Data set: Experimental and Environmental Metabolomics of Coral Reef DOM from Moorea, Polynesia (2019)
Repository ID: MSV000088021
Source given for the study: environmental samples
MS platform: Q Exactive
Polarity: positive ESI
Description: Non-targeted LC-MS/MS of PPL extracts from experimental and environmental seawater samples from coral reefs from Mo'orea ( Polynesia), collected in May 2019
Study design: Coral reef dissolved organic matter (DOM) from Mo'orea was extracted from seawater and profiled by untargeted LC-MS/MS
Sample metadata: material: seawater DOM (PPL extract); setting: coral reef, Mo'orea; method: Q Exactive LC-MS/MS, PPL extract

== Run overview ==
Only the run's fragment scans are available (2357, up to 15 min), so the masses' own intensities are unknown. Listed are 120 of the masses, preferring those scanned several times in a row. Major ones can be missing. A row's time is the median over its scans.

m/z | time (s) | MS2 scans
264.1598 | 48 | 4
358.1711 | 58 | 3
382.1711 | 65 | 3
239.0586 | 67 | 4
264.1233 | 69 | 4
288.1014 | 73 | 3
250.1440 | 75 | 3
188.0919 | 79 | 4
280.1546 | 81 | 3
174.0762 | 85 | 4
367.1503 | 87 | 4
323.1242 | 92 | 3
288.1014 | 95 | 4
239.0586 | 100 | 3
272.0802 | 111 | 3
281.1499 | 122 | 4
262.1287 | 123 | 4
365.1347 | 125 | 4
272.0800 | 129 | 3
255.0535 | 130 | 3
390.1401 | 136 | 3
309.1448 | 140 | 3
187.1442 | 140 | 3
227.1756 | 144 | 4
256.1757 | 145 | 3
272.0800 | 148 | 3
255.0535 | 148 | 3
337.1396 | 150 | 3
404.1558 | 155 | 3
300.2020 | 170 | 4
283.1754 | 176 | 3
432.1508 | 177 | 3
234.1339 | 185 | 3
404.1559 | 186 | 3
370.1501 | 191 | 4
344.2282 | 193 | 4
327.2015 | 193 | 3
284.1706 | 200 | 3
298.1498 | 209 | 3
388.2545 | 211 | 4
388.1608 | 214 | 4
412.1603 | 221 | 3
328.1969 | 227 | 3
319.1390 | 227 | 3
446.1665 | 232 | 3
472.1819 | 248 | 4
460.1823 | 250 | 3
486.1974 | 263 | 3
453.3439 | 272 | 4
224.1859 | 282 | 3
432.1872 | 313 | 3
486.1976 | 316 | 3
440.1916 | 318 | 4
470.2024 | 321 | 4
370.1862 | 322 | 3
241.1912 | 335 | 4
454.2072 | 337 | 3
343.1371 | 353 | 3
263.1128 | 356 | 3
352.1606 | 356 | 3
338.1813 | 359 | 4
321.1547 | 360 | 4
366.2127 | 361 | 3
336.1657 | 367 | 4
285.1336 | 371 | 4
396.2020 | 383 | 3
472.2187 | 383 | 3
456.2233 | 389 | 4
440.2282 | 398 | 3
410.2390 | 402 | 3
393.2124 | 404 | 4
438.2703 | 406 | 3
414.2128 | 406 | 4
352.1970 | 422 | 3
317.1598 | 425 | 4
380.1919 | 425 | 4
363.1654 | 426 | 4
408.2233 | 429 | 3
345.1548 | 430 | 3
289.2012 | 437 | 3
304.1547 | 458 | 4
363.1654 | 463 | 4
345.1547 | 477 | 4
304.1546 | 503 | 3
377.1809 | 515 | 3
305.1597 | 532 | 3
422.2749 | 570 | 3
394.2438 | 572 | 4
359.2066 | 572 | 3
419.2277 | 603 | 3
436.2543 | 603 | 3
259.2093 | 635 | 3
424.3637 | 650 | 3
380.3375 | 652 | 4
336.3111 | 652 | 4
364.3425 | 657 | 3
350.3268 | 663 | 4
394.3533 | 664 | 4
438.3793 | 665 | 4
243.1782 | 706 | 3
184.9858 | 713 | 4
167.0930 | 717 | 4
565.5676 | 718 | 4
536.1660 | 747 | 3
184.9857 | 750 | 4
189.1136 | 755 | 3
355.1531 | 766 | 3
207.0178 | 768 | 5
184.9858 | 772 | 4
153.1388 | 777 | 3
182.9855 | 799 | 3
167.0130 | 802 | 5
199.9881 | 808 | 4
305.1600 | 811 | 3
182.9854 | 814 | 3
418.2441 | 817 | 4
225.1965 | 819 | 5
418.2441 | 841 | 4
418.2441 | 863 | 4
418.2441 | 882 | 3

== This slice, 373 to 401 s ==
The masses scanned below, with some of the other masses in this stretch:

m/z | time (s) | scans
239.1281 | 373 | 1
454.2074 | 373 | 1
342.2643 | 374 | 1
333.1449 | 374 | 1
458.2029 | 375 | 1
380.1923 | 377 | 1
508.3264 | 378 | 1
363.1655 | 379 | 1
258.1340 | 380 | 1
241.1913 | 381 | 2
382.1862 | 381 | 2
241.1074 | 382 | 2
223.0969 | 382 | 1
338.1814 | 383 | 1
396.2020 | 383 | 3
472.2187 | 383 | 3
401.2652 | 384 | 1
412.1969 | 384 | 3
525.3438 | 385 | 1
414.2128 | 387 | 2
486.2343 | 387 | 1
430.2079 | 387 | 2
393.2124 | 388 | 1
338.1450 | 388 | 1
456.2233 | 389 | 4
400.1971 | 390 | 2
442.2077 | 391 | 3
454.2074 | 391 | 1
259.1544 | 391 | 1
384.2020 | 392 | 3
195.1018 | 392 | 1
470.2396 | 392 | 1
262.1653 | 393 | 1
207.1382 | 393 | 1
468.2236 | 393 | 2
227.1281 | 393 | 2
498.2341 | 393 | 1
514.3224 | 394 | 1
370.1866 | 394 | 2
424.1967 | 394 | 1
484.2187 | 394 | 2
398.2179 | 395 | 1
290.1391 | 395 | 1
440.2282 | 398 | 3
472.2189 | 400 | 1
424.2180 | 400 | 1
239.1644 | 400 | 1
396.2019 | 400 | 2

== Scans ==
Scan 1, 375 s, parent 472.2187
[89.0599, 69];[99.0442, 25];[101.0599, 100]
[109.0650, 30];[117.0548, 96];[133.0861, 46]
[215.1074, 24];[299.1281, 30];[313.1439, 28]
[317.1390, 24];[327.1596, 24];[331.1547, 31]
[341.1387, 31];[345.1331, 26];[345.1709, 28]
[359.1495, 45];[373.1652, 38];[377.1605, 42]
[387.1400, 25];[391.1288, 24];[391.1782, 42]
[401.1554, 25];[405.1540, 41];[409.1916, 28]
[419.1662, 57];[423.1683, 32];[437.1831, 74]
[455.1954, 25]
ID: Ion C22H34NO10+, likely [M+NH4]+ of C22H30O10; structure open. Estimated probability 0.88.
Annotated peaks:
89.0599 = C4H9O2+
99.0442 = C5H7O2+
101.0599 = C5H9O2+
109.0650 = C7H9O+
117.0548 = C5H9O3+
133.0861 = C6H13O3+
215.1074 = C14H15O2+
313.1439 = C19H21O4+
327.1596 = C20H23O4+
331.1547 = C19H23O5+
341.1387 = C20H21O5+
345.1331 = C19H21O6+
345.1709 = C20H25O5+
359.1495 = C20H23O6+
373.1652 = C21H25O6+
377.1605 = C20H25O7+
405.1540 = C21H25O8+

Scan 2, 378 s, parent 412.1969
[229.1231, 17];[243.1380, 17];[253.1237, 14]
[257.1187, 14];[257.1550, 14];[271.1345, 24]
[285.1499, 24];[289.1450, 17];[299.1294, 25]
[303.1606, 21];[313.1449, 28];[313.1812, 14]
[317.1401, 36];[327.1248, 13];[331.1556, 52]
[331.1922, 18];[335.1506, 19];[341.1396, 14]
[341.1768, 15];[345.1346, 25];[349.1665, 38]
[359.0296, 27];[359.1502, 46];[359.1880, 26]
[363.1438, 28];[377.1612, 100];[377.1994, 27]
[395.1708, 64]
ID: Ion C20H30NO8+, likely [M+NH4]+ of C20H26O8; structure open.

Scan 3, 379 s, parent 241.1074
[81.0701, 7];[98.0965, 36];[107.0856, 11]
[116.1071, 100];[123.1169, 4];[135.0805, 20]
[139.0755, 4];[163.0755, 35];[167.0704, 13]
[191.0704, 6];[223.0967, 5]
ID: The ion is C12H17O5+. Another ion of the same compound would help confirm this. Much of the strong signal is not assigned to this ion.

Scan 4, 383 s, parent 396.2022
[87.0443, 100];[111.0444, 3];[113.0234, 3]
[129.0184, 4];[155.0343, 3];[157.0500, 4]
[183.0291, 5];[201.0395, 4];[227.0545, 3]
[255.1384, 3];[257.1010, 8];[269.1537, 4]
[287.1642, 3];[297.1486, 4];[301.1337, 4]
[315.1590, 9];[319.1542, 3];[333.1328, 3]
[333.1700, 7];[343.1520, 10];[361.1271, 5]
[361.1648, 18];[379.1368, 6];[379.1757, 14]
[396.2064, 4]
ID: Ion C20H30NO7+, likely [M+NH4]+ of C20H26O7; structure open. This scan alone may not settle the call. Estimated probability 0.90.
Annotated peaks:
87.0443 = C4H7O2+
129.0184 = C5H5O4+
183.0291 = C8H7O5+
201.0395 = C8H9O6+
297.1486 = C19H21O3+
315.1590 = C19H23O4+
333.1700 = C19H25O5+ loss of CH5NO2
361.1648 = C20H25O6+ loss of H2O + NH3
379.1757 = C20H27O7+ loss of NH3
396.2064 = C20H30NO7+ (precursor)

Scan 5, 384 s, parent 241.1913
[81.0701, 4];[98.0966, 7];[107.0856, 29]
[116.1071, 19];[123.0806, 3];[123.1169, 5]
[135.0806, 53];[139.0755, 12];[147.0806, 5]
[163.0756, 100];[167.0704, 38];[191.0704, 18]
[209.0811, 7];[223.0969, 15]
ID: Ion C13H25N2O2+, likely [M+H]+ of C13H24N2O2; structure open. Much of the strong signal is not assigned to this ion.

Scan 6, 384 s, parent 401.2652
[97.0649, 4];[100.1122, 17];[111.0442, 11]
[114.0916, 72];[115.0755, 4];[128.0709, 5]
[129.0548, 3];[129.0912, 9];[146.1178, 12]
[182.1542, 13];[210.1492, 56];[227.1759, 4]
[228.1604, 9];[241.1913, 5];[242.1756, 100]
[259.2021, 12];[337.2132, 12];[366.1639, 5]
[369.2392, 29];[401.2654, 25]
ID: Tentatively COC(=O)CCCCCNC(=O)CCCCC(=O)NCCCCCC(=O)OC or a related isomer (C20H36N2O6, [M+H]+). Estimated probability 0.51.
Annotated peaks:
100.1122 = C6H14N+
111.0442 = C6H7O2+
114.0916 = C6H12NO+
128.0709 = C6H10NO2+
129.0912 = C7H13O2+
146.1178 = C7H16NO2+
182.1542 = C11H20NO+
210.1492 = C12H20NO2+
227.1759 = C12H23N2O2+
228.1604 = C12H22NO3+
241.1913 = C13H25N2O2+
242.1756 = C13H24NO3+
259.2021 = C13H27N2O3+
337.2132 = C18H29N2O4+
369.2392 = C19H33N2O5+ loss of CH4O
401.2654 = C20H37N2O6+ (precursor)

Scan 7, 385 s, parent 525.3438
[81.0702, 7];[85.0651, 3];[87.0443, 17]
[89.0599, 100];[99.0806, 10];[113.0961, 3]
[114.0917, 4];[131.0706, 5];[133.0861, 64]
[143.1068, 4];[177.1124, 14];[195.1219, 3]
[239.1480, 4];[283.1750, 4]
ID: By mass alone: 133.0861 C6H13O3+, 99.0806 C6H11O+, 89.0599 C4H9O2+, 87.0443 C4H7O2+, 81.0702 C6H9+. Commonly read as 133.0861 (polyethylene glycol unit), 89.0599 (polyethylene glycol unit), though other structures fit. Tentative formulas, best first: C29H49O8+, score 0.19.

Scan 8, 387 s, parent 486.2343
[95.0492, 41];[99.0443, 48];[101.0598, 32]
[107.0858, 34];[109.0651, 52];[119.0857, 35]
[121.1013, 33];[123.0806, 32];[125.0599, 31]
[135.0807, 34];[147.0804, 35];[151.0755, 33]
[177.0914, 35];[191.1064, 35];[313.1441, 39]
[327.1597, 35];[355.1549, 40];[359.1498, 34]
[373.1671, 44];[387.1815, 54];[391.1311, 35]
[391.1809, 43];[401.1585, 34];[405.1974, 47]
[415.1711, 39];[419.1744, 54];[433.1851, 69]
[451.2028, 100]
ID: Ion C23H36NO10+, likely [M+NH4]+ of C23H32O10; structure open. Estimated probability 0.94.
Annotated peaks:
95.0492 = C6H7O+
99.0443 = C5H7O2+
101.0598 = C5H9O2+
107.0858 = C8H11+
109.0651 = C7H9O+
119.0857 = C9H11+
121.1013 = C9H13+
123.0806 = C8H11O+
125.0599 = C7H9O2+
135.0807 = C9H11O+
147.0804 = C10H11O+
151.0755 = C9H11O2+
177.0914 = C11H13O2+
191.1064 = C12H15O2+
327.1597 = C20H23O4+
355.1549 = C21H23O5+
359.1498 = C20H23O6+
387.1815 = C22H27O6+
433.1851 = C23H29O8+ loss of 2 H2O + NH3

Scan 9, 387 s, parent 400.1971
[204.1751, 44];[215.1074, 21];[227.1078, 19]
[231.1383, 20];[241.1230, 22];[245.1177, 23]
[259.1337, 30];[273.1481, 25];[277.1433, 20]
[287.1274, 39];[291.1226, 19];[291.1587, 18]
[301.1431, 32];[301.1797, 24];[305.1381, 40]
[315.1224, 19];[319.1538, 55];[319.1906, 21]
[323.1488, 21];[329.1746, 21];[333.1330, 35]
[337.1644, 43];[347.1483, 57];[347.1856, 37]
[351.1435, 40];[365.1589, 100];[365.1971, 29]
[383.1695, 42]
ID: The ion is C19H30NO8+. Estimated probability 1.00.
Annotated peaks:
204.1751 = C14H22N+
215.1074 = C14H15O2+
231.1383 = C15H19O2+
241.1230 = C16H17O2+
259.1337 = C16H19O3+
273.1481 = C17H21O3+
277.1433 = C16H21O4+
287.1274 = C17H19O4+
291.1226 = C16H19O5+
291.1587 = C17H23O4+
301.1431 = C18H21O4+
305.1381 = C17H21O5+
315.1224 = C18H19O5+
319.1538 = C18H23O5+
323.1488 = C17H23O6+ loss of C2H7NO2
333.1330 = C18H21O6+
337.1644 = C18H25O6+ loss of CH5NO2
351.1435 = C18H23O7+
383.1695 = C19H27O8+ loss of NH3

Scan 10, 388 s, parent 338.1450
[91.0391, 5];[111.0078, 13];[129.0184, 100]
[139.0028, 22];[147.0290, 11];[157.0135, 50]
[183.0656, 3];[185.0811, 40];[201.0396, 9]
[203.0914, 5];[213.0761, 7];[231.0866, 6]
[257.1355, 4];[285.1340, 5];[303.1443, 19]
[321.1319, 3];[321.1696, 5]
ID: Ion C13H24NO9+, likely [M+NH4]+ of C13H20O9; structure open. Estimated probability 0.99. Class: Carboxylic acids and derivatives.
Annotated peaks:
91.0391 = C3H7O3+
111.0078 = C5H3O3+
129.0184 = C5H5O4+
147.0290 = C5H7O5+
157.0135 = C6H5O5+
185.0811 = C9H13O4+
203.0914 = C9H15O5+
213.0761 = C10H13O5+
231.0866 = C10H15O6+

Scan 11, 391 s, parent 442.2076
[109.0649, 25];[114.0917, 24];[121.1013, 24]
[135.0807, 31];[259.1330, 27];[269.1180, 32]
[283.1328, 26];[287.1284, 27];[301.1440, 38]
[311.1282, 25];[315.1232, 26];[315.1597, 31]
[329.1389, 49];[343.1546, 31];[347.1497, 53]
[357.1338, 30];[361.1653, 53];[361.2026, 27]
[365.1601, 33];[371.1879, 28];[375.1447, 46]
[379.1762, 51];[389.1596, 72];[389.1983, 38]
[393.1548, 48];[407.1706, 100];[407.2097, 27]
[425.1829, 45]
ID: The ion is C21H32NO9+. Estimated probability 1.00.
Annotated peaks:
109.0649 = C7H9O+
121.1013 = C9H13+
135.0807 = C9H11O+
259.1330 = C16H19O3+
283.1328 = C18H19O3+
301.1440 = C18H21O4+
311.1282 = C19H19O4+
315.1232 = C18H19O5+
315.1597 = C19H23O4+
329.1389 = C19H21O5+
343.1546 = C20H23O5+
347.1497 = C19H23O6+
357.1338 = C20H21O6+
361.1653 = C20H25O6+
365.1601 = C19H25O7+ loss of C2H7NO2
375.1447 = C20H23O7+
379.1762 = C20H27O7+ loss of CH5NO2
389.1596 = C21H25O7+ loss of 2 H2O + NH3
393.1548 = C20H25O8+
407.1706 = C21H27O8+ loss of H2O + NH3

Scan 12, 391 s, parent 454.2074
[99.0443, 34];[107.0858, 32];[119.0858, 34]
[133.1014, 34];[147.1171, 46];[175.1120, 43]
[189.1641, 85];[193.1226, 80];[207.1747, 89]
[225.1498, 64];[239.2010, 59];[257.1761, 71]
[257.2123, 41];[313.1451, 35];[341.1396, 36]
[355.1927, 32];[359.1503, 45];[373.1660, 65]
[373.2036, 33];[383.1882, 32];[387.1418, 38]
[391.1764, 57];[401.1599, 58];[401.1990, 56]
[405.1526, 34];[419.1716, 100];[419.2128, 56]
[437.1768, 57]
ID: Ion C22H32NO9+, likely [M+NH4]+ of C22H28O9; structure open. Estimated probability 0.96.
Annotated peaks:
99.0443 = C5H7O2+
107.0858 = C8H11+
119.0858 = C9H11+
133.1014 = C10H13+
147.1171 = C11H15+
175.1120 = C12H15O+
189.1641 = C14H21+
193.1226 = C12H17O2+
207.1747 = C14H23O+
225.1498 = C13H21O3+
239.2010 = C15H27O2+
341.1396 = C20H21O5+
359.1503 = C20H23O6+
373.1660 = C21H25O6+
391.1764 = C21H27O7+ loss of CH5NO2
401.1599 = C22H25O7+ loss of 2 H2O + NH3
419.1716 = C22H27O8+ loss of H2O + NH3

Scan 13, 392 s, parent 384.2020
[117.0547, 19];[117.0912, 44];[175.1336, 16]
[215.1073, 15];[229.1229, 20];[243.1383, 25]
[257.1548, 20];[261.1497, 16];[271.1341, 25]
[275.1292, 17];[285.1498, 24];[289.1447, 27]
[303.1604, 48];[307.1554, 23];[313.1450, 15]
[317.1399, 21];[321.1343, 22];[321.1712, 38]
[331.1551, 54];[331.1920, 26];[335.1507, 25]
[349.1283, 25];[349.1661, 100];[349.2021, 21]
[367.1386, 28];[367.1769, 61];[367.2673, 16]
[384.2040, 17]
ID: Ion C19H30NO7+, likely [M+NH4]+ of C19H26O7; structure open. Estimated probability 0.98.
Annotated peaks:
117.0547 = C5H9O3+
117.0912 = C6H13O2+
175.1336 = C9H19O3+
243.1383 = C16H19O2+
257.1548 = C17H21O2+
261.1497 = C16H21O3+
271.1341 = C17H19O3+
285.1498 = C18H21O3+
289.1447 = C17H21O4+
303.1604 = C18H23O4+
307.1554 = C17H23O5+ loss of C2H7NO2
321.1343 = C17H21O6+
331.1551 = C19H23O5+ loss of 2 H2O + NH3
349.1661 = C19H25O6+ loss of H2O + NH3
384.2040 = C19H30NO7+ (precursor)

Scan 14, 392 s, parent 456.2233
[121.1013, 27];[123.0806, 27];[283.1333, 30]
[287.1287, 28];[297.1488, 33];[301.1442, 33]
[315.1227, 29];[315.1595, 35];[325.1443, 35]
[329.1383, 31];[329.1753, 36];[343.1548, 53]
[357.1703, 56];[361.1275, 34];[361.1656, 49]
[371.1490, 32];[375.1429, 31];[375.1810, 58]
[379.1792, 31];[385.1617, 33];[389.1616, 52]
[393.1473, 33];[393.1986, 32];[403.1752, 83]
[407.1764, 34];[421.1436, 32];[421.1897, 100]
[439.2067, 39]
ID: Ion C22H34NO9+, likely [M+NH4]+ of C22H30O9; structure open. Estimated probability 0.98.
Annotated peaks:
121.1013 = C9H13+
123.0806 = C8H11O+
297.1488 = C19H21O3+
315.1595 = C19H23O4+
325.1443 = C20H21O4+
329.1383 = C19H21O5+
329.1753 = C20H25O4+
343.1548 = C20H23O5+
357.1703 = C21H25O5+
361.1656 = C20H25O6+
371.1490 = C21H23O6+
375.1810 = C21H27O6+
403.1752 = C22H27O7+ loss of 2 H2O + NH3

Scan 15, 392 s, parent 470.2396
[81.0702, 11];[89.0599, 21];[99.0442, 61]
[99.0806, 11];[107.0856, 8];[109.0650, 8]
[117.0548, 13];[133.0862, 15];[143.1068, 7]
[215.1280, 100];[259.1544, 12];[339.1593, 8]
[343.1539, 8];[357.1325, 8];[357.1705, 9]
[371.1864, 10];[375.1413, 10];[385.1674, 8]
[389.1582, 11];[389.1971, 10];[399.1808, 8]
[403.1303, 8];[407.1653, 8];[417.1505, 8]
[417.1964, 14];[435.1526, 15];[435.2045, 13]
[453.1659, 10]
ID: Ion C23H36NO9+, likely [M+NH4]+ of C23H32O9; structure open. This scan alone may not settle the call. Estimated probability 0.92.
Annotated peaks:
81.0702 = C6H9+
89.0599 = C4H9O2+
99.0442 = C5H7O2+
99.0806 = C6H11O+
107.0856 = C8H11+
109.0650 = C7H9O+
117.0548 = C5H9O3+
133.0862 = C6H13O3+
143.1068 = C8H15O2+
215.1280 = C11H19O4+
259.1544 = C13H23O5+
339.1593 = C21H23O4+
343.1539 = C20H23O5+
357.1705 = C21H25O5+
371.1864 = C22H27O5+
389.1971 = C22H29O6+
399.1808 = C23H27O6+

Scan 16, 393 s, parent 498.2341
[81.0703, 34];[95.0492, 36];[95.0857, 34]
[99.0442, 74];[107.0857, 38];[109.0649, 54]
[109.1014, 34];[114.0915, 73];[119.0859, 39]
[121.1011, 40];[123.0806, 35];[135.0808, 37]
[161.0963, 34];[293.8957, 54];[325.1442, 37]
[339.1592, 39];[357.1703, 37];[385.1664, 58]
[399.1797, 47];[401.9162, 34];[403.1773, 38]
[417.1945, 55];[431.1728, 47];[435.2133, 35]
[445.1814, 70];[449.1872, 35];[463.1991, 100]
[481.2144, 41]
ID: The ion is C24H36NO10+. Estimated probability 1.00.
Annotated peaks:
81.0703 = C6H9+
95.0492 = C6H7O+
95.0857 = C7H11+
99.0442 = C5H7O2+
107.0857 = C8H11+
109.0649 = C7H9O+
109.1014 = C8H13+
119.0859 = C9H11+
121.1011 = C9H13+
123.0806 = C8H11O+
135.0808 = C9H11O+
161.0963 = C11H13O+
339.1592 = C21H23O4+
357.1703 = C21H25O5+
399.1797 = C23H27O6+

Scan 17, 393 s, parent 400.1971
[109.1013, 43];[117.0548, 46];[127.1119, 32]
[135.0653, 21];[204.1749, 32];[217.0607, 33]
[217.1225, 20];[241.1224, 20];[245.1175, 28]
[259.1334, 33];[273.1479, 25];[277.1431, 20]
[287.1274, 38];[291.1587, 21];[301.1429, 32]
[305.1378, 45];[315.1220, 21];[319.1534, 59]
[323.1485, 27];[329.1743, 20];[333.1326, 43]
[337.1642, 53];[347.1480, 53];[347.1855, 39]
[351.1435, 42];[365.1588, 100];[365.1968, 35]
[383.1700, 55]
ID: The ion is C19H30NO8+. Estimated probability 1.00.
Annotated peaks:
109.1013 = C8H13+
117.0548 = C5H9O3+
127.1119 = C8H15O+
135.0653 = C5H11O4+
204.1749 = C14H22N+
217.1225 = C14H17O2+
241.1224 = C16H17O2+
259.1334 = C16H19O3+
273.1479 = C17H21O3+
277.1431 = C16H21O4+
287.1274 = C17H19O4+
291.1587 = C17H23O4+
301.1429 = C18H21O4+
319.1534 = C18H23O5+
323.1485 = C17H23O6+ loss of C2H7NO2
337.1642 = C18H25O6+ loss of CH5NO2
351.1435 = C18H23O7+
383.1700 = C19H27O8+ loss of NH3

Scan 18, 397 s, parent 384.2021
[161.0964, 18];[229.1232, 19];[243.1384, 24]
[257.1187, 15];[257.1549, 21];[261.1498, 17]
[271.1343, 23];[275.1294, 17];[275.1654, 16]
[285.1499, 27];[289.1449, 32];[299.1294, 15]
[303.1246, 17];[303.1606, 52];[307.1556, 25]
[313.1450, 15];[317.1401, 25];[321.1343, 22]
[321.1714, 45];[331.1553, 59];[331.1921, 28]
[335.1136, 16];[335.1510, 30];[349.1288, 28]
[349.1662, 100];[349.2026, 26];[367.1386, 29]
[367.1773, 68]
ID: Ion C19H30NO7+, likely [M+NH4]+ of C19H26O7; structure open.

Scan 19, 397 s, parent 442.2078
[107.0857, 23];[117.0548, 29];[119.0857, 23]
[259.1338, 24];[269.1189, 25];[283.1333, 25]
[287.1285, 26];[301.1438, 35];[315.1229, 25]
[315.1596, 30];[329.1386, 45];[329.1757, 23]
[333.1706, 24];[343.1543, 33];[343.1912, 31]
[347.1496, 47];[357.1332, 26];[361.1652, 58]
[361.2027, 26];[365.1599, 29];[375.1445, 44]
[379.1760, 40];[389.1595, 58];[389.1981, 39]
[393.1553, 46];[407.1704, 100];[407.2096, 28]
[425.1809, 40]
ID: Ion C21H32NO9+, likely [M+NH4]+ of C21H28O9; structure open. Estimated probability 0.97.
Annotated peaks:
107.0857 = C8H11+
117.0548 = C5H9O3+
119.0857 = C9H11+
259.1338 = C16H19O3+
283.1333 = C18H19O3+
301.1438 = C18H21O4+
315.1229 = C18H19O5+
315.1596 = C19H23O4+
329.1386 = C19H21O5+
329.1757 = C20H25O4+
333.1706 = C19H25O5+
343.1543 = C20H23O5+
347.1496 = C19H23O6+
357.1332 = C20H21O6+
361.1652 = C20H25O6+
365.1599 = C19H25O7+ loss of C2H7NO2
375.1445 = C20H23O7+
379.1760 = C20H27O7+ loss of CH5NO2
389.1595 = C21H25O7+ loss of 2 H2O + NH3
393.1553 = C20H25O8+
407.1704 = C21H27O8+ loss of H2O + NH3
425.1809 = C21H29O9+ loss of NH3

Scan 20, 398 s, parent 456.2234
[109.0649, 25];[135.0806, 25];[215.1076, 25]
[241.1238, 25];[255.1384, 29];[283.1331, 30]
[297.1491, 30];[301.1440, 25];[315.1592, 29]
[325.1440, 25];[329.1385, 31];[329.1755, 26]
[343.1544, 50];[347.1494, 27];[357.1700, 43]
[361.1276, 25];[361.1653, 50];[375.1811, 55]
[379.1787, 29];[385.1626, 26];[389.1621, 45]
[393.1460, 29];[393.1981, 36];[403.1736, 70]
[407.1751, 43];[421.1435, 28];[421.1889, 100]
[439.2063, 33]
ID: Ion C22H34NO9+, likely [M+NH4]+ of C22H30O9; structure open. This scan alone may not settle the call. Estimated probability 0.93.
Annotated peaks:
109.0649 = C7H9O+
135.0806 = C9H11O+
215.1076 = C14H15O2+
297.1491 = C19H21O3+
315.1592 = C19H23O4+
325.1440 = C20H21O4+
329.1385 = C19H21O5+
329.1755 = C20H25O4+
343.1544 = C20H23O5+
347.1494 = C19H23O6+
357.1700 = C21H25O5+
361.1276 = C19H21O7+
361.1653 = C20H25O6+
375.1811 = C21H27O6+

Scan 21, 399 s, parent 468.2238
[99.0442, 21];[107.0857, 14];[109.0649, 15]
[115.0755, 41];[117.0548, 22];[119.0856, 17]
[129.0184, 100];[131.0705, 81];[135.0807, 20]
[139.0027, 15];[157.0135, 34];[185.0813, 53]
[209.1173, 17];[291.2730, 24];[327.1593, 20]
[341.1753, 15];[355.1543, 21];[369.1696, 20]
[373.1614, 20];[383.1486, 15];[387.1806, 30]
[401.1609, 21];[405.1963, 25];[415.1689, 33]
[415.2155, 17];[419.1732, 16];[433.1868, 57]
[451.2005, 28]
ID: Ion C23H34NO9+, likely [M+NH4]+ of C23H30O9; structure open. Estimated probability 0.93.
Annotated peaks:
99.0442 = C5H7O2+
107.0857 = C8H11+
109.0649 = C7H9O+
115.0755 = C6H11O2+
117.0548 = C5H9O3+
119.0856 = C9H11+
129.0184 = C5H5O4+
131.0705 = C6H11O3+
135.0807 = C9H11O+
157.0135 = C6H5O5+
185.0813 = C9H13O4+
209.1173 = C12H17O3+
327.1593 = C20H23O4+
341.1753 = C21H25O4+
355.1543 = C21H23O5+
369.1696 = C22H25O5+
383.1486 = C22H23O6+
387.1806 = C22H27O6+
401.1609 = C22H25O7+
433.1868 = C23H29O8+ loss of H2O + NH3

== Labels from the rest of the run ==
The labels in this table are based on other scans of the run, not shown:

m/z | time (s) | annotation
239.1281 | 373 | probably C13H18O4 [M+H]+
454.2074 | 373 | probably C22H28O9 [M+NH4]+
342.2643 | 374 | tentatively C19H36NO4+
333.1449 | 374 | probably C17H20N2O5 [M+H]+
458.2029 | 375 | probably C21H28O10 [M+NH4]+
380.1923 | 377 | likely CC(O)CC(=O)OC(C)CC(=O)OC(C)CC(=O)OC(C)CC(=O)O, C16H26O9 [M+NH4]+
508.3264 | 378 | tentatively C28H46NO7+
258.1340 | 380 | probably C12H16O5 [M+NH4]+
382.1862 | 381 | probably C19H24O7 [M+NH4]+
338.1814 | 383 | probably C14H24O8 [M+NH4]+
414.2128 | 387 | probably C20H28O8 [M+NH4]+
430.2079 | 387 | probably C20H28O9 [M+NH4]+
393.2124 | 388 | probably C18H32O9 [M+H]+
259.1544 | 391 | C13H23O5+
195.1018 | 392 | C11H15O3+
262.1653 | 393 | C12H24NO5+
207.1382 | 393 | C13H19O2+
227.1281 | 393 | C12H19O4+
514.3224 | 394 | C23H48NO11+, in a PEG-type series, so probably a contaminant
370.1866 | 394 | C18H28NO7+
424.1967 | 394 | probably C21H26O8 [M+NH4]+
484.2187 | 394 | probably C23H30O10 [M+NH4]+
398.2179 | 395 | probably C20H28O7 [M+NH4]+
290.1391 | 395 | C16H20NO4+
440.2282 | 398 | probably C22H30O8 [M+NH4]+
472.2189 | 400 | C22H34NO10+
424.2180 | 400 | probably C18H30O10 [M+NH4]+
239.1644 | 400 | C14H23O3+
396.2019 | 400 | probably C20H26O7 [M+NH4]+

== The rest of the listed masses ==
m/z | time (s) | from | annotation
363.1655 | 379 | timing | probably [M+H]+ of the molecule that gives 380.1923 (C16H26O9)
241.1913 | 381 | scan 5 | probably C13H24N2O2 [M+H]+ (the spectrum may be mixed)
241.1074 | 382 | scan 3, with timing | probably [M+H]+ of the molecule that gives 258.1340 (C12H16O5)
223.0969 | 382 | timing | probably [M+H-H2O]+ of the molecule that gives 258.1340 (C12H16O5)
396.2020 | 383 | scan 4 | probably C20H26O7 [M+NH4]+
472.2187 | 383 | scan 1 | probably C22H30O10 [M+NH4]+
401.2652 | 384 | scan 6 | tentatively COC(=O)CCCCCNC(=O)CCCCC(=O)NCCCCCC(=O)OC or an isomer, C20H36N2O6 [M+H]+, usually a lab contaminant
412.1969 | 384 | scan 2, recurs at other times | probably C20H26O8 [M+NH4]+ (perhaps background, or a peak's tail)
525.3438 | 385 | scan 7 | unlabelled
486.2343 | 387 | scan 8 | probably C23H32O10 [M+NH4]+
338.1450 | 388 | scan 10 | probably C13H20O9 [M+NH4]+
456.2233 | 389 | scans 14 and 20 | probably C22H30O9 [M+NH4]+
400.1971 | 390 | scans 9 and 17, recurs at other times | C19H30NO8+ (perhaps background, or a peak's tail)
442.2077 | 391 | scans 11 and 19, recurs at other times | probably C21H28O9 [M+NH4]+ (perhaps background, or a peak's tail)
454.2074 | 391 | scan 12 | probably C22H28O9 [M+NH4]+
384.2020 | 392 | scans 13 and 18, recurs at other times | probably C19H26O7 [M+NH4]+ (perhaps background, or a peak's tail)
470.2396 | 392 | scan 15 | probably C23H32O9 [M+NH4]+
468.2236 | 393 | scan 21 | probably C23H30O9 [M+NH4]+
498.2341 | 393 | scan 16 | C24H36NO10+

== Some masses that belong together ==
- At 377 s, 2 masses probably come from one molecule, likely CC(O)CC(=O)OC(C)CC(=O)OC(C)CC(=O)OC(C)CC(=O)O (C16H26O9): 380.1923 [M+NH4]+ and 363.1655 [M+H]+.
- At 380 s, 3 masses probably come from one molecule, C12H16O5: 258.1340 [M+NH4]+, 241.1074 [M+H]+ and 223.0969 [M+H-H2O]+.